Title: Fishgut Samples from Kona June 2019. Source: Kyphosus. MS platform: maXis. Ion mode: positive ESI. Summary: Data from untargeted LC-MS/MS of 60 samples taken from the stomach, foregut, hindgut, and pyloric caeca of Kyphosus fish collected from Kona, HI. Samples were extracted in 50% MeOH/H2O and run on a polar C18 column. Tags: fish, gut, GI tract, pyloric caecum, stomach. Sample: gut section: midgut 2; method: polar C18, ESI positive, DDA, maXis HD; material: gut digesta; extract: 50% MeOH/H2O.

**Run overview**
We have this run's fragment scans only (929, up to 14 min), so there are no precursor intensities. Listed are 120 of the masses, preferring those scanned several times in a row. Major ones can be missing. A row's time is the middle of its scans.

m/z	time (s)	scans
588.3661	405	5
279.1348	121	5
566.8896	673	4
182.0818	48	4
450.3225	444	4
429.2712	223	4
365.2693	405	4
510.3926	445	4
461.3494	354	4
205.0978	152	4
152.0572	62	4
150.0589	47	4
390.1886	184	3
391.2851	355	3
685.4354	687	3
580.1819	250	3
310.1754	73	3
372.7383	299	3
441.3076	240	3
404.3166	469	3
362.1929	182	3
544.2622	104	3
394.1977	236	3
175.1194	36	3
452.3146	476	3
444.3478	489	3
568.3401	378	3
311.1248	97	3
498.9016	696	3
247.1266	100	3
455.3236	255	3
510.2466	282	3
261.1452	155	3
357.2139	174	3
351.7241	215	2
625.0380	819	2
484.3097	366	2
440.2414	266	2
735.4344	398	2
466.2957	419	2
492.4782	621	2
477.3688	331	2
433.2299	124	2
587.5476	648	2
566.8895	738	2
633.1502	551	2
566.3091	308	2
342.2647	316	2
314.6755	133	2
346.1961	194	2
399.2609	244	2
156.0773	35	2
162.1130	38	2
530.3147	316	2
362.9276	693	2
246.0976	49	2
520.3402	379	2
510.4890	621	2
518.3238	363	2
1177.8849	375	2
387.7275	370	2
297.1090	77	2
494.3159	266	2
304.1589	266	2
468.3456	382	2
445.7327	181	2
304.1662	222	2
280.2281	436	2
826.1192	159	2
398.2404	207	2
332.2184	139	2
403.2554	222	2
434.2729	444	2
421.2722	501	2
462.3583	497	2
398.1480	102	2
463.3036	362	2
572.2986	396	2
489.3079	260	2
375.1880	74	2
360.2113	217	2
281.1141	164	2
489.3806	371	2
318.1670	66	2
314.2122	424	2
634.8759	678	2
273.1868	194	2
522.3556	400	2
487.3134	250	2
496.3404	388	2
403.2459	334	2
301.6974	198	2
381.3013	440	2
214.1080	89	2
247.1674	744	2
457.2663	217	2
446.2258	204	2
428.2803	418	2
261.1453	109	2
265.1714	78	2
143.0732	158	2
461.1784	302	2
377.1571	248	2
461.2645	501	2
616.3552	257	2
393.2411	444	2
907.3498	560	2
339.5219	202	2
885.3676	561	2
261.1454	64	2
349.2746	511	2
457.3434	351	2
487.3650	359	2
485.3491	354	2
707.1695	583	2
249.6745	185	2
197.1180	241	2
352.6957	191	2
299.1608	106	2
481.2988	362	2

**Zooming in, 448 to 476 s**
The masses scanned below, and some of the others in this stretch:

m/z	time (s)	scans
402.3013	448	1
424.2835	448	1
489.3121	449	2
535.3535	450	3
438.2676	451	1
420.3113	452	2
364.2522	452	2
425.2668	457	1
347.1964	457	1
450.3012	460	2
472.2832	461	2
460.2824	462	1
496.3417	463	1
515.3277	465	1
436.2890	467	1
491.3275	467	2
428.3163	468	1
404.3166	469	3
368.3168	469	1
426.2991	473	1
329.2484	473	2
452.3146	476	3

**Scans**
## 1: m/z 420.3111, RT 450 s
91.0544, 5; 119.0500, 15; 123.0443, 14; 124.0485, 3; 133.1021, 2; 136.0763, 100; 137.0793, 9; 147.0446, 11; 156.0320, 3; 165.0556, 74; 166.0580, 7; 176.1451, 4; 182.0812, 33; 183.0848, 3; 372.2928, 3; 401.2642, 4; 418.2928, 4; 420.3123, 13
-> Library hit: Tyr-C16:0; C25H41NO4; [M+H]+; CCCCCCCCCCCCCCCC(=O)NC(Cc1ccc(O)cc1)C(=O)O. The spectrum does not place double bonds or branches.
Fragment ions:
- 91.0544: C7H7+
- 119.0500: C8H7O+
- 123.0443: C7H7O2+
- 136.0763: C8H10NO+
- 147.0446: C9H7O2+
- 165.0556: C9H9O3+
- 182.0812: C9H12NO3+
- 420.3123: C25H42NO4+ precursor

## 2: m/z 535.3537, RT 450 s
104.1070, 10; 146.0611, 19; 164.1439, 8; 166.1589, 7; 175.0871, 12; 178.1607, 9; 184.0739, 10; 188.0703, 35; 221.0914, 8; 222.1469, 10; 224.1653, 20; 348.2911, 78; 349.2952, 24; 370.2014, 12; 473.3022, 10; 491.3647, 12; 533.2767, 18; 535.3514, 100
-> Losses from the precursor: CO2 to 491.3647. Low-mass fragments fit 166.1589 C11H20N+, 164.1439 C11H18N+, 104.1070 C5H14NO+.

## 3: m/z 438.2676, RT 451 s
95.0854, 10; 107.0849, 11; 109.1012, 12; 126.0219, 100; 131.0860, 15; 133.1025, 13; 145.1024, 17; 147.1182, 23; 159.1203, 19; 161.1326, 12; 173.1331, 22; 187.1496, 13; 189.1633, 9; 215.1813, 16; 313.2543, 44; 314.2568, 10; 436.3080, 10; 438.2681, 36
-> A weak lead: FA 22:5 amide of taurine, C24H39NO4S, [M+H]+. (p = 0.53).
Fragment ions:
- 95.0854: C7H11+
- 107.0849: C8H11+
- 109.1012: C8H13+
- 126.0219: C2H8NO3S+
- 131.0860: C10H11+
- 133.1025: C10H13+
- 145.1024: C11H13+
- 147.1182: C11H15+
- 159.1203: C9H19S+
- 161.1326: C12H17+
- 173.1331: C13H17+
- 187.1496: C14H19+
- 215.1813: C16H23+
- 313.2543: C22H33O+
- 438.2681: C24H40NO4S+ precursor

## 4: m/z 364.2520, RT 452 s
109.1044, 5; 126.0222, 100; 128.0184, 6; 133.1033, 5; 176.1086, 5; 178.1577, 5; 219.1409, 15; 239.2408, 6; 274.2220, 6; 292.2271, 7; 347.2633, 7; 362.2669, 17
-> Tentatively Tau-C16:0, CCCCCCCCCCCCCCCC(=O)NCCS(=O)(=O)O or a related isomer (C18H37NO4S, [M+H]+). (p = 0.62). Class: Fatty Acyls. A better scan would help confirm this.
Fragment ions:
- 126.0222: C2H8NO3S+
- 274.2220: C15H32NOS+ (loss of C3H6O3)
- 292.2271: C18H30NO2+

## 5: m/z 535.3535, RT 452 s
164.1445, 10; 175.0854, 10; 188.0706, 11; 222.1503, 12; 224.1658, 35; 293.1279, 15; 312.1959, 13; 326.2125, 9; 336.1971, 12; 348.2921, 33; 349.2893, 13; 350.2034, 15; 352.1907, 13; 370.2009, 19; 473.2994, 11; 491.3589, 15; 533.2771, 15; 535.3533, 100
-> Low-mass fragments fit 164.1445 C11H18N+.

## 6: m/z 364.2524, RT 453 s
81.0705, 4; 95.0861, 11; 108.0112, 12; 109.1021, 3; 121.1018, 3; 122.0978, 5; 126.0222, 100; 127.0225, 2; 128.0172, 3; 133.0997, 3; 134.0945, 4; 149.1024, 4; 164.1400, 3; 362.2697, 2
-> Tau-C16:0, C18H37NO4S, [M+H]+, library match (level 2). SMILES CCCCCCCCCCCCCCCC(=O)NCCS(=O)(=O)O Branching and double-bond position are not determined by this spectrum.
Fragment ions:
- 81.0705: C6H9+
- 95.0861: C7H11+
- 108.0112: C2H6NO2S+
- 109.1021: C8H13+
- 126.0222: C2H8NO3S+
- 127.0225: C6H7OS+
- 128.0172: C5H6NOS+

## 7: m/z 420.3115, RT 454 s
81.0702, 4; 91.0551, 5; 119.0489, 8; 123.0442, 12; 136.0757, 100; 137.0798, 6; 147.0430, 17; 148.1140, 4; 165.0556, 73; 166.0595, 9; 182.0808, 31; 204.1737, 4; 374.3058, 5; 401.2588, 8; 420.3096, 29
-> Neutral formula C25H41NO4 ([M+H]+); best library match Tyr-C16:0, SMILES CCCCCCCCCCCCCCCC(=O)NC(Cc1ccc(O)cc1)C(=O)O. Branching and double-bond position are not determined by this spectrum.
Fragment ions:
- 81.0702: C6H9+
- 91.0551: C7H7+
- 119.0489: C8H7O+
- 123.0442: C7H7O2+
- 136.0757: C8H10NO+
- 165.0556: C9H9O3+
- 420.3096: C25H42NO4+ precursor

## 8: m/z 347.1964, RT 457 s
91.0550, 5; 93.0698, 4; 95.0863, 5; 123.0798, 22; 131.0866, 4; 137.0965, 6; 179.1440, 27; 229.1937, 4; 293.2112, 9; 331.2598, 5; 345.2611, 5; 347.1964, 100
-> Low-mass fragments fit 137.0965 C9H13O+, 131.0866 C10H11+, 95.0863 C7H11+, 93.0698 C7H9+, 91.0550 C7H7+. Commonly read as 91.0550 (benzyl or tropylium), though other structures fit.

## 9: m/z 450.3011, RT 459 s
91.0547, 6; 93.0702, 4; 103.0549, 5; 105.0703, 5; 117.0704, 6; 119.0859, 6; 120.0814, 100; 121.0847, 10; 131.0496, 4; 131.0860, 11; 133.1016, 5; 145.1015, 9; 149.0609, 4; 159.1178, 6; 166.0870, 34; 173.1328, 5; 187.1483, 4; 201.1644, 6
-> Lipid FA 20:5 amide of phenylalanine (C29H39NO3, [M+H]+), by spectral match. The chain is known only by its carbons and double bonds.
Fragment ions:
- 91.0547: C7H7+
- 93.0702: C7H9+
- 103.0549: C8H7+
- 105.0703: C8H9+
- 117.0704: C9H9+
- 119.0859: C9H11+
- 120.0814: C8H10N+
- 131.0496: C9H7O+
- 131.0860: C10H11+
- 133.1016: C10H13+
- 145.1015: C11H13+
- 149.0609: C9H9O2+
- 159.1178: C12H15+
- 166.0870: C9H12NO2+
- 173.1328: C13H17+
- 187.1483: C14H19+
- 201.1644: C15H21+

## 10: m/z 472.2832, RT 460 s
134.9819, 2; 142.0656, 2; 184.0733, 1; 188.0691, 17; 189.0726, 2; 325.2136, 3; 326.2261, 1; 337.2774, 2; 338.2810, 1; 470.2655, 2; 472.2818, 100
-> Appears at about the same time as scan 9, and the two masses fit one molecule, C29H39NO3, as [M+H]+ there and [M+Na]+ here. A weak lead: FA 20:5 amide of phenylalanine, C29H39NO3, [M+Na]+. This ion alone may not settle the call. (p = 0.64).
Fragment ions:
- 142.0656: C10H8N+
- 188.0691: C9H11NNaO2+
- 325.2136: C20H30NaO2+
- 472.2818: C29H39NNaO3+ precursor

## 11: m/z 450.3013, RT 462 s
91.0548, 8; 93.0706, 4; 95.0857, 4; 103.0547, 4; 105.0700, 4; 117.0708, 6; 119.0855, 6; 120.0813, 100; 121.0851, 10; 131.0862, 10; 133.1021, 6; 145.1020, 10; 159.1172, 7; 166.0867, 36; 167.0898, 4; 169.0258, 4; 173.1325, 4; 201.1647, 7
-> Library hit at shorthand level: FA 20:5 amide of phenylalanine | C29H39NO3 | [M+H]+.
Fragment ions:
- 91.0548: C7H7+
- 93.0706: C7H9+
- 95.0857: C7H11+
- 103.0547: C8H7+
- 105.0700: C8H9+
- 117.0708: C9H9+
- 119.0855: C9H11+
- 120.0813: C8H10N+
- 131.0862: C10H11+
- 133.1021: C10H13+
- 145.1020: C11H13+
- 159.1172: C12H15+
- 166.0867: C9H12NO2+
- 173.1325: C13H17+
- 201.1647: C15H21+

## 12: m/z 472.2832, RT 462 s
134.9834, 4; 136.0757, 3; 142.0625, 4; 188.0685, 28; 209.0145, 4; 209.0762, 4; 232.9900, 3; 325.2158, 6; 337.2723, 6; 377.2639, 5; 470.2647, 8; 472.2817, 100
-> Appears at about the same time as scan 9, and the two masses fit one molecule, C29H39NO3, as [M+H]+ there and [M+Na]+ here. A weak lead: FA 20:5 amide of phenylalanine, C29H39NO3, [M+Na]+. This ion alone may not settle the call. (p = 0.64).
Fragment ions:
- 136.0757: C8H10NO+
- 142.0625: C8H9NNa+
- 188.0685: C9H11NNaO2+
- 472.2817: C29H39NNaO3+ precursor

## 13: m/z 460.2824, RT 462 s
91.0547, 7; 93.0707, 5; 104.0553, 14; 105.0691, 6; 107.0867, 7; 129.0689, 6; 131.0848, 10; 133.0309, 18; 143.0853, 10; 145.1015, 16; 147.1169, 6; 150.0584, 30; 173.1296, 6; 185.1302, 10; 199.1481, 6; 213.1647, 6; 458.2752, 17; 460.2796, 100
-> Low-mass fragments fit 147.1169 C11H15+, 145.1015 C11H13+, 143.0853 C11H11+, 107.0867 C8H11+, 93.0707 C7H9+, 91.0547 C7H7+. Commonly read as 91.0547 (benzyl or tropylium), though other structures fit.

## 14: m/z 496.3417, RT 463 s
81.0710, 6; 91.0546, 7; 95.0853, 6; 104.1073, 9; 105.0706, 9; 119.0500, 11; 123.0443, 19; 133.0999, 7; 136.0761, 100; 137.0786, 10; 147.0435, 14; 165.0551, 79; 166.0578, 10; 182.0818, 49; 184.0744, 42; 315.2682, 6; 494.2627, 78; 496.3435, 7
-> Low-mass fragments fit 105.0706 C8H9+, 104.1073 C5H14NO+, 95.0853 C7H11+, 91.0546 C7H7+, 81.0710 C6H9+.

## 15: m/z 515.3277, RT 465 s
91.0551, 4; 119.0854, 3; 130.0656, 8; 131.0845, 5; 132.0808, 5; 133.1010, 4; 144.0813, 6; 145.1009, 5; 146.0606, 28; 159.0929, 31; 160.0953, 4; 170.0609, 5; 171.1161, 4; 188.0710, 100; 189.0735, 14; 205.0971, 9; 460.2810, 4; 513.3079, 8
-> Likely formula C33H42N2O3 ([M+H]+, ion C33H43N2O3+). (p = 0.97). Class: Carboxylic acids and derivatives.
Fragment ions:
- 130.0656: C9H8N+
- 132.0808: C9H10N+
- 144.0813: C10H10N+
- 145.1009: C11H13+
- 146.0606: C9H8NO+
- 159.0929: C10H11N2+
- 170.0609: C11H8NO+
- 188.0710: C11H10NO2+
- 205.0971: C11H13N2O2+

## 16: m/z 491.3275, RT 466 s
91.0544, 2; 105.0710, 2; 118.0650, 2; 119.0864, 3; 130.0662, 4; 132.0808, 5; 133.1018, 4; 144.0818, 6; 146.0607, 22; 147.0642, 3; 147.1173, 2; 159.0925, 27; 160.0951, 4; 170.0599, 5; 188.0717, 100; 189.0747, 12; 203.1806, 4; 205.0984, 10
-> A weak lead: FA 20:4 amide of tryptophan, C31H42N2O3, [M+H]+. (p = 0.57).
Fragment ions:
- 132.0808: C9H10N+
- 144.0818: C10H10N+
- 146.0607: C9H8NO+
- 159.0925: C10H11N2+
- 170.0599: C11H8NO+
- 188.0717: C11H10NO2+
- 203.1806: C15H23+
- 205.0984: C11H13N2O2+

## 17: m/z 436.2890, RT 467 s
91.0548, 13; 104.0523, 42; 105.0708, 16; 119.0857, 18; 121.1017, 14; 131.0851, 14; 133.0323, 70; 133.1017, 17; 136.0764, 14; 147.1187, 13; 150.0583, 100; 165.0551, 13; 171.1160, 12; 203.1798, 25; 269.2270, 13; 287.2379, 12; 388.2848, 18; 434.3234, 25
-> Likely formula C25H41NO3S ([M+H]+, ion C25H42NO3S+). (p = 0.97).
Fragment ions:
- 91.0548: C7H7+
- 104.0523: C4H10NS+
- 105.0708: C8H9+
- 119.0857: C9H11+
- 121.1017: C9H13+
- 131.0851: C10H11+
- 133.0323: C5H9O2S+
- 133.1017: C10H13+
- 136.0764: C8H10NO+
- 150.0583: C5H12NO2S+
- 165.0551: C9H9O3+
- 203.1798: C15H23+
- 269.2270: C20H29+
- 287.2379: C20H31O+
- 388.2848: C24H38NO3+ (loss of CH4S)

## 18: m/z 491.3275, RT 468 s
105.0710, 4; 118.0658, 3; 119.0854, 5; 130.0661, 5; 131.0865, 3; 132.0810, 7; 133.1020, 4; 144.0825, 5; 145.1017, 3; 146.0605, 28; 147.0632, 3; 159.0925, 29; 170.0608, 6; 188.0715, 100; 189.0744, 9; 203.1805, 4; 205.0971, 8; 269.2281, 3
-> A weak lead: FA 20:4 amide of tryptophan, C31H42N2O3, [M+H]+. (p = 0.57).
Fragment ions:
- 119.0854: C9H11+
- 130.0661: C9H8N+
- 132.0810: C9H10N+
- 133.1020: C10H13+
- 146.0605: C9H8NO+
- 159.0925: C10H11N2+
- 170.0608: C11H8NO+
- 188.0715: C11H10NO2+
- 205.0971: C11H13N2O2+

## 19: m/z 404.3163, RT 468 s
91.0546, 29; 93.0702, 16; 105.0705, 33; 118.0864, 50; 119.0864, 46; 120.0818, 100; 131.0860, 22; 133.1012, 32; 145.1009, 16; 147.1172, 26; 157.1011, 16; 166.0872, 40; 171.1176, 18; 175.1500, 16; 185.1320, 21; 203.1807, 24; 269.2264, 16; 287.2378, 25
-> Likely Phe-C16:0, CCCCCCCCCCCCCCCC(=O)NC(Cc1ccccc1)C(=O)O or a close isomer (C25H41NO3, [M+H]+). (p = 0.80). Class: Carboxylic acids and derivatives.
Chance of each structure for C25H41NO3 [M+H]+:
- Phe-C16:0, CCCCCCCCCCCCCCCC(=O)NC(Cc1ccccc1)C(=O)O (0.15)
- other (0.85)
Fragment ions:
- 91.0546: C7H7+
- 93.0702: C7H9+
- 105.0705: C8H9+
- 118.0864: C5H12NO2+
- 119.0864: C9H11+
- 120.0818: C8H10N+
- 131.0860: C10H11+
- 133.1012: C10H13+
- 145.1009: C11H13+
- 147.1172: C11H15+
- 157.1011: C12H13+
- 166.0872: C9H12NO2+
- 171.1176: C13H15+
- 203.1807: C15H23+
- 269.2264: C20H29+
- 287.2378: C20H31O+

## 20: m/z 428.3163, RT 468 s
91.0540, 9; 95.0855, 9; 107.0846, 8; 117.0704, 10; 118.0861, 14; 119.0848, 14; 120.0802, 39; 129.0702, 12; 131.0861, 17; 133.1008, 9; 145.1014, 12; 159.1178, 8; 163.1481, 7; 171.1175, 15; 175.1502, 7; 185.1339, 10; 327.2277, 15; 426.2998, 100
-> Likely formula C27H41NO3 ([M+H]+, ion C27H42NO3+).

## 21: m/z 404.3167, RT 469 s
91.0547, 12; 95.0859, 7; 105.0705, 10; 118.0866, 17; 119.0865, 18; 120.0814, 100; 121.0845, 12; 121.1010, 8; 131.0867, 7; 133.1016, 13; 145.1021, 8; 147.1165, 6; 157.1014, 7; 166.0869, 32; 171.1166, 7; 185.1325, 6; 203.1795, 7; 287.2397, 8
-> Likely Phe-C16:0, CCCCCCCCCCCCCCCC(=O)NC(Cc1ccccc1)C(=O)O or a close isomer (C25H41NO3, [M+H]+). (p = 0.80).
Chance of each structure for C25H41NO3 [M+H]+:
- Phe-C16:0, CCCCCCCCCCCCCCCC(=O)NC(Cc1ccccc1)C(=O)O (0.15)
- other (0.85)
Fragment ions:
- 91.0547: C7H7+
- 95.0859: C7H11+
- 105.0705: C8H9+
- 118.0866: C5H12NO2+
- 119.0865: C9H11+
- 120.0814: C8H10N+
- 121.1010: C9H13+
- 131.0867: C10H11+
- 133.1016: C10H13+
- 145.1021: C11H13+
- 147.1165: C11H15+
- 157.1014: C12H13+
- 166.0869: C9H12NO2+
- 171.1166: C13H15+
- 185.1325: C14H17+
- 203.1795: C15H23+

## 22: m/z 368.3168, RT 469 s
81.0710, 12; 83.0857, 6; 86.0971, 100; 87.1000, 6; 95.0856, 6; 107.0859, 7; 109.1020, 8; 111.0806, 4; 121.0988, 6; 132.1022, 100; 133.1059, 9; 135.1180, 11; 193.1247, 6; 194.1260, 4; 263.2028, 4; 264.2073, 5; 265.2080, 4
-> Lipid FA 16:1 amide of leucine (C22H41NO3, [M+H]+); chains and positions are not fixed. (p = 0.91).
Fragment ions:
- 81.0710: C6H9+
- 83.0857: C6H11+
- 86.0971: C5H12N+
- 95.0856: C7H11+
- 107.0859: C8H11+
- 109.1020: C8H13+
- 132.1022: C6H14NO2+
- 135.1180: C10H15+

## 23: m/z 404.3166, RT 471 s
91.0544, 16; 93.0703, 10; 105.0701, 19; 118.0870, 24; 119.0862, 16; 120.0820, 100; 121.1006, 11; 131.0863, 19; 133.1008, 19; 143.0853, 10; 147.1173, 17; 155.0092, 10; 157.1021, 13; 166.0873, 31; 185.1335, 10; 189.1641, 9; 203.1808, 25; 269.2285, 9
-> Likely Phe-C16:0, CCCCCCCCCCCCCCCC(=O)NC(Cc1ccccc1)C(=O)O or a close isomer (C25H41NO3, [M+H]+). (p = 0.79).
Chance of each structure for C25H41NO3 [M+H]+:
- Phe-C16:0, CCCCCCCCCCCCCCCC(=O)NC(Cc1ccccc1)C(=O)O (0.15)
- other (0.85)
Fragment ions:
- 91.0544: C7H7+
- 93.0703: C7H9+
- 105.0701: C8H9+
- 118.0870: C5H12NO2+
- 119.0862: C9H11+
- 120.0820: C8H10N+
- 121.1006: C9H13+
- 131.0863: C10H11+
- 133.1008: C10H13+
- 143.0853: C11H11+
- 147.1173: C11H15+
- 157.1021: C12H13+
- 166.0873: C9H12NO2+
- 185.1335: C14H17+
- 189.1641: C14H21+
- 203.1808: C15H23+
- 269.2285: C20H29+

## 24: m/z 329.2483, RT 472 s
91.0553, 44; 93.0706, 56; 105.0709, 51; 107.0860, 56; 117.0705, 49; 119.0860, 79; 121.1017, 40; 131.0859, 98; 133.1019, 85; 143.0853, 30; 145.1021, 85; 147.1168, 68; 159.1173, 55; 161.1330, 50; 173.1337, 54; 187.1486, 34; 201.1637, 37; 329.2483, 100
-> Composition C22H33O2+; not identified further. (p = 1.00).
Fragment ions:
- 91.0553: C7H7+
- 93.0706: C7H9+
- 105.0709: C8H9+
- 107.0860: C8H11+
- 117.0705: C9H9+
- 119.0860: C9H11+
- 121.1017: C9H13+
- 131.0859: C10H11+
- 133.1019: C10H13+
- 143.0853: C11H11+
- 145.1021: C11H13+
- 147.1168: C11H15+
- 159.1173: C12H15+
- 161.1330: C12H17+
- 173.1337: C13H17+
- 187.1486: C14H19+
- 201.1637: C15H21+
- 329.2483: C22H33O2+ precursor

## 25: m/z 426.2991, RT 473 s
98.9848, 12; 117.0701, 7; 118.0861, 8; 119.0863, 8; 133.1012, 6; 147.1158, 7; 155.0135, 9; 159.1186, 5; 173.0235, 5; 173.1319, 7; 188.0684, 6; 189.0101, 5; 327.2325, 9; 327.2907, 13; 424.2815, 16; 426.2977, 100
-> Elutes with scan 19, and the two masses fit one molecule, C25H41NO3, as [M+H]+ there and [M+Na]+ here. So this ion is probably C25H41NNaO3+.
Fragment ions:
- 117.0701: C9H9+
- 118.0861: C5H12NO2+
- 119.0863: C9H11+
- 133.1012: C10H13+
- 188.0684: C9H11NNaO2+
- 327.2325: C22H31O2+
- 327.2907: C20H39O3+ (loss of C5H2NNa)
- 426.2977: C25H41NNaO3+ precursor

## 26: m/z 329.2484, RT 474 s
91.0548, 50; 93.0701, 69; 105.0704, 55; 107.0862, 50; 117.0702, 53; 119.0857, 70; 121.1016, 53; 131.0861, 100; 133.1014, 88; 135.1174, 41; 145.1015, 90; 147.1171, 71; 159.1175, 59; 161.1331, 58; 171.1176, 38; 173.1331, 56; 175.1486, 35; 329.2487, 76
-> [M+H]+ of FA 22:6, C22H32O2; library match, given at the level the spectrum supports. The chain is known only by its carbons and double bonds.
Fragment ions:
- 91.0548: C7H7+
- 93.0701: C7H9+
- 105.0704: C8H9+
- 107.0862: C8H11+
- 117.0702: C9H9+
- 119.0857: C9H11+
- 121.1016: C9H13+
- 131.0861: C10H11+
- 133.1014: C10H13+
- 135.1174: C10H15+
- 145.1015: C11H13+
- 147.1171: C11H15+
- 159.1175: C12H15+
- 161.1331: C12H17+
- 171.1176: C13H15+
- 173.1331: C13H17+
- 175.1486: C13H19+
- 329.2487: C22H33O2+ precursor

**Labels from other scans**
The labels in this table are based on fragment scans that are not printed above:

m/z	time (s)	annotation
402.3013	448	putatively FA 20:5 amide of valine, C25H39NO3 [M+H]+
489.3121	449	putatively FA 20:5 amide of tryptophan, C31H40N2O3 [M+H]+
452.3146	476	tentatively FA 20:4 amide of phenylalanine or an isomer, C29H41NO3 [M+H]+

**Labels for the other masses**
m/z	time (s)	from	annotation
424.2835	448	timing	probably [M+Na]+ of the molecule that gives 402.3013 (putatively FA 20:5 amide of valine)
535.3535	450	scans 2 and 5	unknown
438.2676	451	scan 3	tentatively FA 22:5 amide of taurine, C24H39NO4S [M+H]+
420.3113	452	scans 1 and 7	putatively Tyr-C16:0 or an isomer, C25H41NO4 [M+H]+
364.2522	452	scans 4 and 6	putatively Tau-C16:0 or an isomer, C18H37NO4S [M+H]+
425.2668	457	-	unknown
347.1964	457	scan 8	unknown
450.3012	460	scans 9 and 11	putatively FA 20:5 amide of phenylalanine, C29H39NO3 [M+H]+
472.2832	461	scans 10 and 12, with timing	probably [M+Na]+ of the molecule that gives 450.3012 (putatively FA 20:5 amide of phenylalanine)
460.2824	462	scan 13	unknown
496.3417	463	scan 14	unknown
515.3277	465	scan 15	probably C33H42N2O3 [M+H]+
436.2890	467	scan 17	probably C25H41NO3S [M+H]+
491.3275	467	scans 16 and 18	tentatively FA 20:4 amide of tryptophan, C31H42N2O3 [M+H]+
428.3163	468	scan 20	probably C27H41NO3 [M+H]+
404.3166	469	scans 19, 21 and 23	likely Phe-C16:0 or an isomer, C25H41NO3 [M+H]+
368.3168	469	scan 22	FA 16:1 amide of leucine, C22H41NO3 [M+H]+
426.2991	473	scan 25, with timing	probably [M+Na]+ of the molecule that gives 404.3166 (likely Phe-C16:0 or an isomer)
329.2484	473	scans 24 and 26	putatively FA 22:6, C22H32O2 [M+H]+

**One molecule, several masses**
- At 448 s, 2 masses probably come from one molecule, putatively FA 20:5 amide of valine (C25H39NO3): 402.3013 [M+H]+ and 424.2835 [M+Na]+.
- At 460 s, 2 masses probably come from one molecule, putatively FA 20:5 amide of phenylalanine (C29H39NO3): 450.3012 [M+H]+ and 472.2832 [M+Na]+.
- At 469 s, 2 masses probably come from one molecule, likely Phe-C16:0 or an isomer (C25H41NO3): 404.3166 [M+H]+ and 426.2991 [M+Na]+.